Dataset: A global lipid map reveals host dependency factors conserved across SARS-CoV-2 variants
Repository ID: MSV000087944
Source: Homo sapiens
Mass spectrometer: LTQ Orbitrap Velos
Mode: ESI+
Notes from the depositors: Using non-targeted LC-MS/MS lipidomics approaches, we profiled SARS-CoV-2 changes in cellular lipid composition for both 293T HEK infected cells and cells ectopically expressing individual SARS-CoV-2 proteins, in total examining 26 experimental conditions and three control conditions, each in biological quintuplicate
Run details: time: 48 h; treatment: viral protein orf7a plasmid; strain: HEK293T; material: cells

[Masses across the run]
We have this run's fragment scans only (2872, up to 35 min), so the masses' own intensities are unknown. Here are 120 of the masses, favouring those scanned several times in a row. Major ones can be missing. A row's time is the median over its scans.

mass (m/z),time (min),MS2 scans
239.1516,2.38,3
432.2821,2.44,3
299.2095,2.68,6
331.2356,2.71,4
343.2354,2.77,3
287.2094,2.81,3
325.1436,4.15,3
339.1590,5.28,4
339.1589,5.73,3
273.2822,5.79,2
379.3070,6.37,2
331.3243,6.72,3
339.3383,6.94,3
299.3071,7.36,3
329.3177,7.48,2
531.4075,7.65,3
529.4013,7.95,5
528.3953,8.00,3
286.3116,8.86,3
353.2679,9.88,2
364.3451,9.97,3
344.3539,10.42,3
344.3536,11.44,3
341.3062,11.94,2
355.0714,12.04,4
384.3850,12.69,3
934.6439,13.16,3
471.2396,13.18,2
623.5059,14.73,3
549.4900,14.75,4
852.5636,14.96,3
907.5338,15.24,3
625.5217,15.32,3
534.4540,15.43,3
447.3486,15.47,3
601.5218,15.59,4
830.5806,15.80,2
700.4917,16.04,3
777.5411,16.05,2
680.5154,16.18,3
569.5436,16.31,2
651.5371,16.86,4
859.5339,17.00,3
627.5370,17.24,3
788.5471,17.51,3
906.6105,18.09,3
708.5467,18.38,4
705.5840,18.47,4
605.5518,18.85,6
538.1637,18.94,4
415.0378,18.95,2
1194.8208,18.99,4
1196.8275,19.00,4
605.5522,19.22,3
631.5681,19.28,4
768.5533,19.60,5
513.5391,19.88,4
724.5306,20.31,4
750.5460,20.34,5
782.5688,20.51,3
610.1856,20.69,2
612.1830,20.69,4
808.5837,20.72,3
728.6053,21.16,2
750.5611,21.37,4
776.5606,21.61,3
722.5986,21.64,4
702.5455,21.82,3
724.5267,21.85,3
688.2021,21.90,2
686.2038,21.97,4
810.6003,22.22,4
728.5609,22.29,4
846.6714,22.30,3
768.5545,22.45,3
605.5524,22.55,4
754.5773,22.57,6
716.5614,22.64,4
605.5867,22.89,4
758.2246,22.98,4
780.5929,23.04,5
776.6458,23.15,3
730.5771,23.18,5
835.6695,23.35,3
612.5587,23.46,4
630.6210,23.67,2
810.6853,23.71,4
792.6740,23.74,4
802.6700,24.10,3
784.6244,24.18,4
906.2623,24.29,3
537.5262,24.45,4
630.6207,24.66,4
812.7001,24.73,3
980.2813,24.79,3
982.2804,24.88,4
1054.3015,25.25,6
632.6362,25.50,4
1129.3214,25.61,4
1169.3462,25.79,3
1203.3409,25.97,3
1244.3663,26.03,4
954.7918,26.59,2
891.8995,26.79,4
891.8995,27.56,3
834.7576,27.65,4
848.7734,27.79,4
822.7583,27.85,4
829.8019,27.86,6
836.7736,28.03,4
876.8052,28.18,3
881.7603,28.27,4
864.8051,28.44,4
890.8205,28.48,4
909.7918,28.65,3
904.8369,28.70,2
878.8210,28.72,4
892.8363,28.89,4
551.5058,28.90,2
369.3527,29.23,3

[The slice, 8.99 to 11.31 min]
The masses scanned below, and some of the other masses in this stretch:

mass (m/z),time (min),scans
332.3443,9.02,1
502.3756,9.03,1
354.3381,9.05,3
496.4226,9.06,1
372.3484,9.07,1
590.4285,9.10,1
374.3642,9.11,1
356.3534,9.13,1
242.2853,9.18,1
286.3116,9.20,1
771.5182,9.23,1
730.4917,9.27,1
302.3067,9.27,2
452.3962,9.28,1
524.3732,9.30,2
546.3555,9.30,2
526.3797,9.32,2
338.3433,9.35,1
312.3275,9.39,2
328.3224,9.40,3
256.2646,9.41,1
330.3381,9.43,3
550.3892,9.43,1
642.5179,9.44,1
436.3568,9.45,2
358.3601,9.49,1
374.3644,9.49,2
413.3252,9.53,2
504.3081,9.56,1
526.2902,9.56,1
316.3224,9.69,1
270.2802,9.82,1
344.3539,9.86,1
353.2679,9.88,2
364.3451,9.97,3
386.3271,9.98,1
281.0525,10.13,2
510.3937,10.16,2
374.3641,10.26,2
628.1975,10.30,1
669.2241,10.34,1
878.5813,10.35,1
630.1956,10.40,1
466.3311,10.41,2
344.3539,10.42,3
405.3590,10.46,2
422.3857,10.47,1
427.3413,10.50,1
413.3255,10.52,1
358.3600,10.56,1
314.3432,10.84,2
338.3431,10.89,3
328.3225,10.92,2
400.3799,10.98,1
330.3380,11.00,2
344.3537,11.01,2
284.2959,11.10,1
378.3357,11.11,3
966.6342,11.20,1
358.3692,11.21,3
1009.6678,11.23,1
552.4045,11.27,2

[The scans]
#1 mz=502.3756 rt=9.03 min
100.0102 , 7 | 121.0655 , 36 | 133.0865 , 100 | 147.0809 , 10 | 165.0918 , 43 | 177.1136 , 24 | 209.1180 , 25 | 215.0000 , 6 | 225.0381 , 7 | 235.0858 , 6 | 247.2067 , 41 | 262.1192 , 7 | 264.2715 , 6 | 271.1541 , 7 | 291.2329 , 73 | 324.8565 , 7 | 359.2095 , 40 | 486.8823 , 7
Tentatively CCCCCCCCCc1ccc(OCCOCCOCCOCCOCCOCCO)cc1 or a related isomer (C27H48O7, [M+NH4]+). Estimated probability 0.51.
Fragment ions:
  271.1541: C14H23O5+
  247.2067: C17H27O+
  209.1180: C12H17O3+
  165.0918: C10H13O2+
  147.0809: C10H11O+
  121.0655: C8H9O+
Chance of each structure for C27H48O7 [M+NH4]+:
  CCCCCCCCCc1ccc(OCCOCCOCCOCCOCCOCCO)cc1: 37%
  CCCCCCC(C)(C)c1ccc(OCCOCCOCCOCCOCCOCCO)cc1: 29%
  CCC(C)CCC(CC)c1ccc(OCCOCCOCCOCCOCCOCCO)cc1: 4%
  something else: 30%

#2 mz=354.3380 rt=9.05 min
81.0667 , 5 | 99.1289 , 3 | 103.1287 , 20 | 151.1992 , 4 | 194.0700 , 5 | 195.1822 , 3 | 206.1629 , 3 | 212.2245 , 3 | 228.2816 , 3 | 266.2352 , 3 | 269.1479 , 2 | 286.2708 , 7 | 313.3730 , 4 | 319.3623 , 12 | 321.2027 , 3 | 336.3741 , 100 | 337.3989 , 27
Ion formula probably C22H44NO2+. This scan alone may not settle the call. Some main peaks are unassigned, so the spectrum may be mixed.

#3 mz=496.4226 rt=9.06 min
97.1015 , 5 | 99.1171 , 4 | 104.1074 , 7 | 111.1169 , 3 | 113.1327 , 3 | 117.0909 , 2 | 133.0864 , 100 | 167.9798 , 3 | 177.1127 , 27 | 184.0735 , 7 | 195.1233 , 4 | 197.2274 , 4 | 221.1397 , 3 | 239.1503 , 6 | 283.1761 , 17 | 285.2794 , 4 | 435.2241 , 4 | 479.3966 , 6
Tentatively 3,6,9,12,15,18-Hexaoxadotriacontan-1-ol, CCCCCCCCCCCCCCOCCOCCOCCOCCOCCOCCO or a related isomer (C26H54O7, [M+NH4]+). Estimated probability 0.50.
Fragment ions:
  479.3966: C26H55O7+
  283.1761: C12H27O7+
  239.1503: C10H23O6+
  195.1233: C8H19O5+
  99.1171: C7H15+
  97.1015: C7H13+
Chance of each structure for C26H54O7 [M+NH4]+:
  3,6,9,12,15,18-Hexaoxadotriacontan-1-ol, CCCCCCCCCCCCCCOCCOCCOCCOCCOCCOCCO: 41%
  CCCCCCCCCCCCC(C)OCCOCCOCCOCCOCCOCCO (in silico): 7%
  something else: 52%

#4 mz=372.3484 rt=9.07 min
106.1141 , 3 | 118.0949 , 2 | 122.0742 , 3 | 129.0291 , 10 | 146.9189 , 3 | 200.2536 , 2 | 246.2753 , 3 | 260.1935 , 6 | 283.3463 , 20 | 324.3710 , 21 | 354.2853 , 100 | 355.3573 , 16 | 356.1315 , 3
Ion formula probably C22H46NO3+. Some main peaks are unassigned, so the spectrum may be mixed.

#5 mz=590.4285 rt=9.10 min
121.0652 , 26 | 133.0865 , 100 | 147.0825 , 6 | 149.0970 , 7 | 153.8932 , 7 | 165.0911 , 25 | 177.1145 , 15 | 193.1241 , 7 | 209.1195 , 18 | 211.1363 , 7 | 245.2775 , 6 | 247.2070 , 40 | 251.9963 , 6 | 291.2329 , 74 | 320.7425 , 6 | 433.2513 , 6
Tentatively CCCCCCCCCc1ccc(OCCOCCOCCOCCOCCOCCOCCOCCO)cc1 or a related isomer (C31H56O9, [M+NH4]+). Estimated probability 0.52.
Fragment ions:
  291.2329: C19H31O2+
  247.2070: C17H27O+
  193.1241: C12H17O2+
  165.0911: C10H13O2+
  149.0970: C10H13O+
  121.0652: C8H9O+
Chance of each structure for C31H56O9 [M+NH4]+:
  CCCCCCCCCc1ccc(OCCOCCOCCOCCOCCOCCOCCOCCO)cc1: 34%
  CCC(C)CCC(CC)c1ccc(OCCOCCOCCOCCOCCOCCOCCOCCO)cc1: 4%
  CCCCCCC(C)(C)c1ccc(OCCOCCOCCOCCOCCOCCOCCOCCO)cc1: 4%
  CCCCC(CCCC)c1ccc(OCCOCCOCCOCCOCCOCCOCCOCCO)cc1: 3%
  something else: 55%

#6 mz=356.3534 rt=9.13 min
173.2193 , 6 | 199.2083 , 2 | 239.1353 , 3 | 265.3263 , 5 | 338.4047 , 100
Composition C22H46NO2+; not identified further. Some main peaks are unassigned, so the spectrum may be mixed.

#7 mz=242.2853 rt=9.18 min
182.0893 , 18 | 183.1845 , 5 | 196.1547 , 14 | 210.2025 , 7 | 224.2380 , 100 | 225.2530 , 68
Composition C16H36N+; not identified further. Some main peaks are unassigned, so the spectrum may be mixed.

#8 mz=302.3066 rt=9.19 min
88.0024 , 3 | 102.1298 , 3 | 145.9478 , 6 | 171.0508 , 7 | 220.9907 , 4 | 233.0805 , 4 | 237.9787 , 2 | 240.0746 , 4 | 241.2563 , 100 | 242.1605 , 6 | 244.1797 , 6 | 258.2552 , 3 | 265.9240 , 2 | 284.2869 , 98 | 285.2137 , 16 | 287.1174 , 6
Composition C18H40NO2+; not identified further. Some main peaks are unassigned, so the spectrum may be mixed.

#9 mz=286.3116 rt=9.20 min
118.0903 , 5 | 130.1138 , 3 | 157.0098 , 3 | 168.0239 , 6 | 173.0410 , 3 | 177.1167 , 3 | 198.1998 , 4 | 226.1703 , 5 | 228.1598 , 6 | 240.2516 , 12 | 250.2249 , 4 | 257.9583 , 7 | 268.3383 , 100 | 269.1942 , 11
Composition C18H40NO+; not identified further. This scan alone may not settle the call. Some main peaks are unassigned, so the spectrum may be mixed.

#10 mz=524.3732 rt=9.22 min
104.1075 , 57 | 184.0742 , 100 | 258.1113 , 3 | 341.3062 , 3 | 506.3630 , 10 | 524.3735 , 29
Lipid: LPC 18:0 (C26H54NO7P, [M+H]+).
Fragment ions:
  524.3735: precursor
  506.3630: C26H53NO6P+
  184.0742: C5H15NO4P+
  104.1075: C5H14NO+

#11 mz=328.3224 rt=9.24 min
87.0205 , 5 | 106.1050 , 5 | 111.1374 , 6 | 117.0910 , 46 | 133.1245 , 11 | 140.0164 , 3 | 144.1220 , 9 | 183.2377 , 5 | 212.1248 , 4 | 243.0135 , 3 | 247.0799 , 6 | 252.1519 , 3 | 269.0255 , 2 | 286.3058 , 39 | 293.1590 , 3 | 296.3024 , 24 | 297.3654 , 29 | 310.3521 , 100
Composition C20H42NO2+; not identified further. Some main peaks are unassigned, so the spectrum may be mixed.

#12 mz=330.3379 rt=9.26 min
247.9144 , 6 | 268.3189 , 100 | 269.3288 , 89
Ion formula probably C20H44NO2+.

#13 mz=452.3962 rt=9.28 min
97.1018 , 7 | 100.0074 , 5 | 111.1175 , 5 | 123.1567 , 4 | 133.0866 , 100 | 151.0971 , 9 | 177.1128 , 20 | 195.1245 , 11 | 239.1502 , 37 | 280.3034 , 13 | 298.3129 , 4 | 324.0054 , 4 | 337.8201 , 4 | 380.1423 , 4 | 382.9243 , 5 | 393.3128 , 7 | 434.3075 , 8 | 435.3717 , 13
Tentatively CCCCCCCCCCCCCCOCCOCCOCCOCCOCCO or a related isomer (C24H50O6, [M+NH4]+). Estimated probability 0.68.
Fragment ions:
  239.1502: C10H23O6+
  195.1245: C8H19O5+
  151.0971: C6H15O4+
  111.1175: C8H15+
  97.1018: C7H13+

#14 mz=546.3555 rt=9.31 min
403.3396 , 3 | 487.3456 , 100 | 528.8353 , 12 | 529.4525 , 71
Comes out with scan 10, and together they fit one molecule, C26H54NO7P, as [M+H]+ there and [M+Na]+ here. A weak lead: LPC 18:0, C26H54NO7P, [M+Na]+. This scan alone may not settle the call. Estimated probability 0.65.

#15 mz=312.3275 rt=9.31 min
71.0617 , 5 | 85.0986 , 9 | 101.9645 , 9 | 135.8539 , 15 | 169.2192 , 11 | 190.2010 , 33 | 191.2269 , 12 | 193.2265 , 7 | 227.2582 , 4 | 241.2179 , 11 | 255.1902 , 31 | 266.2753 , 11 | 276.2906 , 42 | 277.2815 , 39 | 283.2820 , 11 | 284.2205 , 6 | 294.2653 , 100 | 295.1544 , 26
Ion formula probably C20H42NO+. This scan alone may not settle the call. Some main peaks are unassigned, so the spectrum may be mixed.

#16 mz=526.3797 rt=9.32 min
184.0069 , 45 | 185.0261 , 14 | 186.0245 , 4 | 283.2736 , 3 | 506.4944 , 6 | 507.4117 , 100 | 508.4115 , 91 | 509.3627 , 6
Ion formula probably C26H55NO7P+. The selected precursor is its M+2 isotope peak.

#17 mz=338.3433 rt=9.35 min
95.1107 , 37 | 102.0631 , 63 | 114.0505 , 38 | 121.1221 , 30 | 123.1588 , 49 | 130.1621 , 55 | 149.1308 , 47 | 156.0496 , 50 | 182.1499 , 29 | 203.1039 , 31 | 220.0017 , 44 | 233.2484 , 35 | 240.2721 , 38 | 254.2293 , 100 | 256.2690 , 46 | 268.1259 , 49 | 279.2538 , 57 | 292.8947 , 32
Ion formula probably C22H44NO+. This scan alone may not settle the call. Some main peaks are unassigned, so the spectrum may be mixed.

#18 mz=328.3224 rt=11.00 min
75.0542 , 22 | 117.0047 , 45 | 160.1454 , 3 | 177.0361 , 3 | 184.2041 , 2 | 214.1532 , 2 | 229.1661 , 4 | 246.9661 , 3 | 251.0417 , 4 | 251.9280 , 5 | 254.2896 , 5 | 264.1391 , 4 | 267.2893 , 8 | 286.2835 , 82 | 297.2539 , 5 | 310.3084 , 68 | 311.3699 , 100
Ion formula probably C20H42NO2+. Some main peaks are unassigned, so the spectrum may be mixed.

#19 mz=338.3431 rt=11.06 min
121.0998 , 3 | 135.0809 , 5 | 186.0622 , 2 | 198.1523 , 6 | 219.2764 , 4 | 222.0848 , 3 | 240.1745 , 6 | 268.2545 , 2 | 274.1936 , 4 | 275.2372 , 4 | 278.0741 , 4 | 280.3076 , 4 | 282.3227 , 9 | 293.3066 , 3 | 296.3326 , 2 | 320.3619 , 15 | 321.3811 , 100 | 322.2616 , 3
Ion formula probably C22H44NO+. This ion alone may not settle the call. Some main peaks are unassigned, so the spectrum may be mixed.

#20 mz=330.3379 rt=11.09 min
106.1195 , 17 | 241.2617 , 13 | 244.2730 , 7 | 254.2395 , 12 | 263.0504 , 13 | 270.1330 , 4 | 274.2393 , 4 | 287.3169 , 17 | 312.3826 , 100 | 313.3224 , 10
Ion formula probably C20H44NO2+. Some main peaks are unassigned, so the spectrum may be mixed.

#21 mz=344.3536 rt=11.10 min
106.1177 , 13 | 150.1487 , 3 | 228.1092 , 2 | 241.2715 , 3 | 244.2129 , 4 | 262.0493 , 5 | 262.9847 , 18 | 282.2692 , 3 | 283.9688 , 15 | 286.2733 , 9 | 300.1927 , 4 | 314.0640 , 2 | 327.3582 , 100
Ion formula probably C21H46NO2+. Some main peaks are unassigned, so the spectrum may be mixed.

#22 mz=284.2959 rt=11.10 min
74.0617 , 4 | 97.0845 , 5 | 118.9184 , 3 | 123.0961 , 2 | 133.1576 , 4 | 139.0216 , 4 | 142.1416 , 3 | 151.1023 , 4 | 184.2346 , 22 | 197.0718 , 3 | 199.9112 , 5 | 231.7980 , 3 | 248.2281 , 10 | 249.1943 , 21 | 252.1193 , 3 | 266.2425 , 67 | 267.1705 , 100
Composition C18H38NO+; not identified further. Some main peaks are unassigned, so the spectrum may be mixed.

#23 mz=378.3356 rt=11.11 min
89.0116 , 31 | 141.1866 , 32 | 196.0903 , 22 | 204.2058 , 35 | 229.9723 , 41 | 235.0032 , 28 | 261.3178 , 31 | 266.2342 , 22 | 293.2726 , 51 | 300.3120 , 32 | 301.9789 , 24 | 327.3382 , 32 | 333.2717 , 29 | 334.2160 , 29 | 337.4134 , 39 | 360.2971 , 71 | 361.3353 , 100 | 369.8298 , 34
Ion formula probably C22H45NNaO2+. This ion alone may not settle the call. Some main peaks are unassigned, so the spectrum may be mixed.

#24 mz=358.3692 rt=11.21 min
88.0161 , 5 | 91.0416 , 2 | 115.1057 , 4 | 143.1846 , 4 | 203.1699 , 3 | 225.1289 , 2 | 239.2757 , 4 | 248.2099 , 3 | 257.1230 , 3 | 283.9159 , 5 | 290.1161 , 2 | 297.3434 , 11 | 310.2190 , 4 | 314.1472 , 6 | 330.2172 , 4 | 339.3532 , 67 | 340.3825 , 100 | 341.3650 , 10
Composition C22H48NO2+; not identified further.

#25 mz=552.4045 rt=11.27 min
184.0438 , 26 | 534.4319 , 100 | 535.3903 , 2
Ion formula probably C28H59NO7P+. Some main peaks are unassigned, so the spectrum may be mixed.

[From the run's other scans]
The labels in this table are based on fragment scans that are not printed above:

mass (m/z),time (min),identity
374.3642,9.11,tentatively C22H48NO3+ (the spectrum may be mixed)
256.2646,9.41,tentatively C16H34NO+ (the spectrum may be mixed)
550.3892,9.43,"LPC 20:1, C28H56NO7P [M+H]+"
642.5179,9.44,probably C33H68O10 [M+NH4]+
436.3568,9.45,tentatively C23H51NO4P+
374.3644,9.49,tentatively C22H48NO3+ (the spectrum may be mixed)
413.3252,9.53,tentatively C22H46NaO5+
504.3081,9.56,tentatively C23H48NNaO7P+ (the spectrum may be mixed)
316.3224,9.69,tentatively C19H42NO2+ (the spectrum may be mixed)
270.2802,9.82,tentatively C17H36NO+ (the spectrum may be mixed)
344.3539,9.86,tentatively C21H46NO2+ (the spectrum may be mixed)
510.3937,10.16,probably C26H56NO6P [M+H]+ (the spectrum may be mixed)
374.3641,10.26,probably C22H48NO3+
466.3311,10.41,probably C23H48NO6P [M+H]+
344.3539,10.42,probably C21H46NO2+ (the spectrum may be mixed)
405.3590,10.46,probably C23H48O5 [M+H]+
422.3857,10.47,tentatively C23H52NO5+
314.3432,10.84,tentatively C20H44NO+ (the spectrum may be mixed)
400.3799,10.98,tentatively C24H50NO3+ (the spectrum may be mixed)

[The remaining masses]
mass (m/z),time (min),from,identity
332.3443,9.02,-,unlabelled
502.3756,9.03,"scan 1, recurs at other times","tentatively CCCCCCCCCc1ccc(OCCOCCOCCOCCOCCOCCO)cc1 or an isomer, C27H48O7 [M+NH4]+, usually a lab contaminant (perhaps background, or a peak's tail)"
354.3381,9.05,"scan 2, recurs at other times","tentatively C22H44NO2+ (the spectrum may be mixed) (perhaps background, or a peak's tail)"
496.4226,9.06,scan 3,"tentatively 3,6,9,12,15,18-Hexaoxadotriacontan-1-ol or an isomer, C26H54O7 [M+NH4]+, usually a lab contaminant"
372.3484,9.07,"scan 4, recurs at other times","tentatively C22H46NO3+ (the spectrum may be mixed) (perhaps background, or a peak's tail)"
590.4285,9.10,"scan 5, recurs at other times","tentatively CCCCCCCCCc1ccc(OCCOCCOCCOCCOCCOCCOCCOCCO)cc1 or an isomer, C31H56O9 [M+NH4]+, usually a lab contaminant (perhaps background, or a peak's tail)"
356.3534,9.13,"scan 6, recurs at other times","probably C22H46NO2+ (the spectrum may be mixed) (perhaps background, or a peak's tail)"
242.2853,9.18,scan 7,probably C16H36N+ (the spectrum may be mixed)
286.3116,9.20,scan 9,probably C18H40NO+ (the spectrum may be mixed)
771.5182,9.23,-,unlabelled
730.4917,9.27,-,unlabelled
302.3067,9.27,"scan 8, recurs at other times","probably C18H40NO2+ (the spectrum may be mixed) (perhaps background, or a peak's tail)"
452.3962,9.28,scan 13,"tentatively CCCCCCCCCCCCCCOCCOCCOCCOCCOCCO or an isomer, C24H50O6 [M+NH4]+, usually a lab contaminant"
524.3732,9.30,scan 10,"LPC 18:0, C26H54NO7P [M+H]+"
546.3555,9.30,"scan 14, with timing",probably [M+Na]+ of the molecule that gives 524.3732 (LPC 18:0)
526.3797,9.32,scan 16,perhaps an isotope peak of C26H55NO7P+
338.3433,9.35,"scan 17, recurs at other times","tentatively C22H44NO+ (the spectrum may be mixed) (perhaps background, or a peak's tail)"
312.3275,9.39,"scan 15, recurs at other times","tentatively C20H42NO+ (the spectrum may be mixed) (perhaps background, or a peak's tail)"
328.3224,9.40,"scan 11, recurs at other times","probably C20H42NO2+ (the spectrum may be mixed) (perhaps background, or a peak's tail)"
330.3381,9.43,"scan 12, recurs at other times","tentatively C20H44NO2+ (perhaps background, or a peak's tail)"
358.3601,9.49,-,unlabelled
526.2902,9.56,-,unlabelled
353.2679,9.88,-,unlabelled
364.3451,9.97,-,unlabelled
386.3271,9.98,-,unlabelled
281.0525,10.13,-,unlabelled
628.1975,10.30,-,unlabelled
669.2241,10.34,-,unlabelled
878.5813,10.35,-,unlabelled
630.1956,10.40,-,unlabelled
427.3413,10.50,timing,probably [M+Na]+ of the molecule that gives 405.3590 (C23H48O5)
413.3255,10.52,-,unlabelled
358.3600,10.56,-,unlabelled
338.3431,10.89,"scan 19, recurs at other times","tentatively C22H44NO+ (the spectrum may be mixed) (perhaps background, or a peak's tail)"
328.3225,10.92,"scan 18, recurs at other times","tentatively C20H42NO2+ (the spectrum may be mixed) (perhaps background, or a peak's tail)"
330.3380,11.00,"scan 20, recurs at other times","tentatively C20H44NO2+ (the spectrum may be mixed) (perhaps background, or a peak's tail)"
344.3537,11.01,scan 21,tentatively C21H46NO2+ (the spectrum may be mixed)
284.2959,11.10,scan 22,probably C18H38NO+ (the spectrum may be mixed)
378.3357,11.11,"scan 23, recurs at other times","tentatively C22H45NNaO2+ (the spectrum may be mixed) (perhaps background, or a peak's tail)"
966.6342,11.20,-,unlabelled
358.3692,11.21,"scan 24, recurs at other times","probably C22H48NO2+ (perhaps background, or a peak's tail)"
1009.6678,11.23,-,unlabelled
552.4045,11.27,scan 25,tentatively C28H59NO7P+ (the spectrum may be mixed)

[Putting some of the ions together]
- At 9.30 min, 2 masses probably come from one molecule, LPC 18:0 (C26H54NO7P): 524.3732 [M+H]+ and 546.3555 [M+Na]+.
- At 10.46 min, 2 masses probably come from one molecule, C23H48O5: 405.3590 [M+H]+ and 427.3413 [M+Na]+.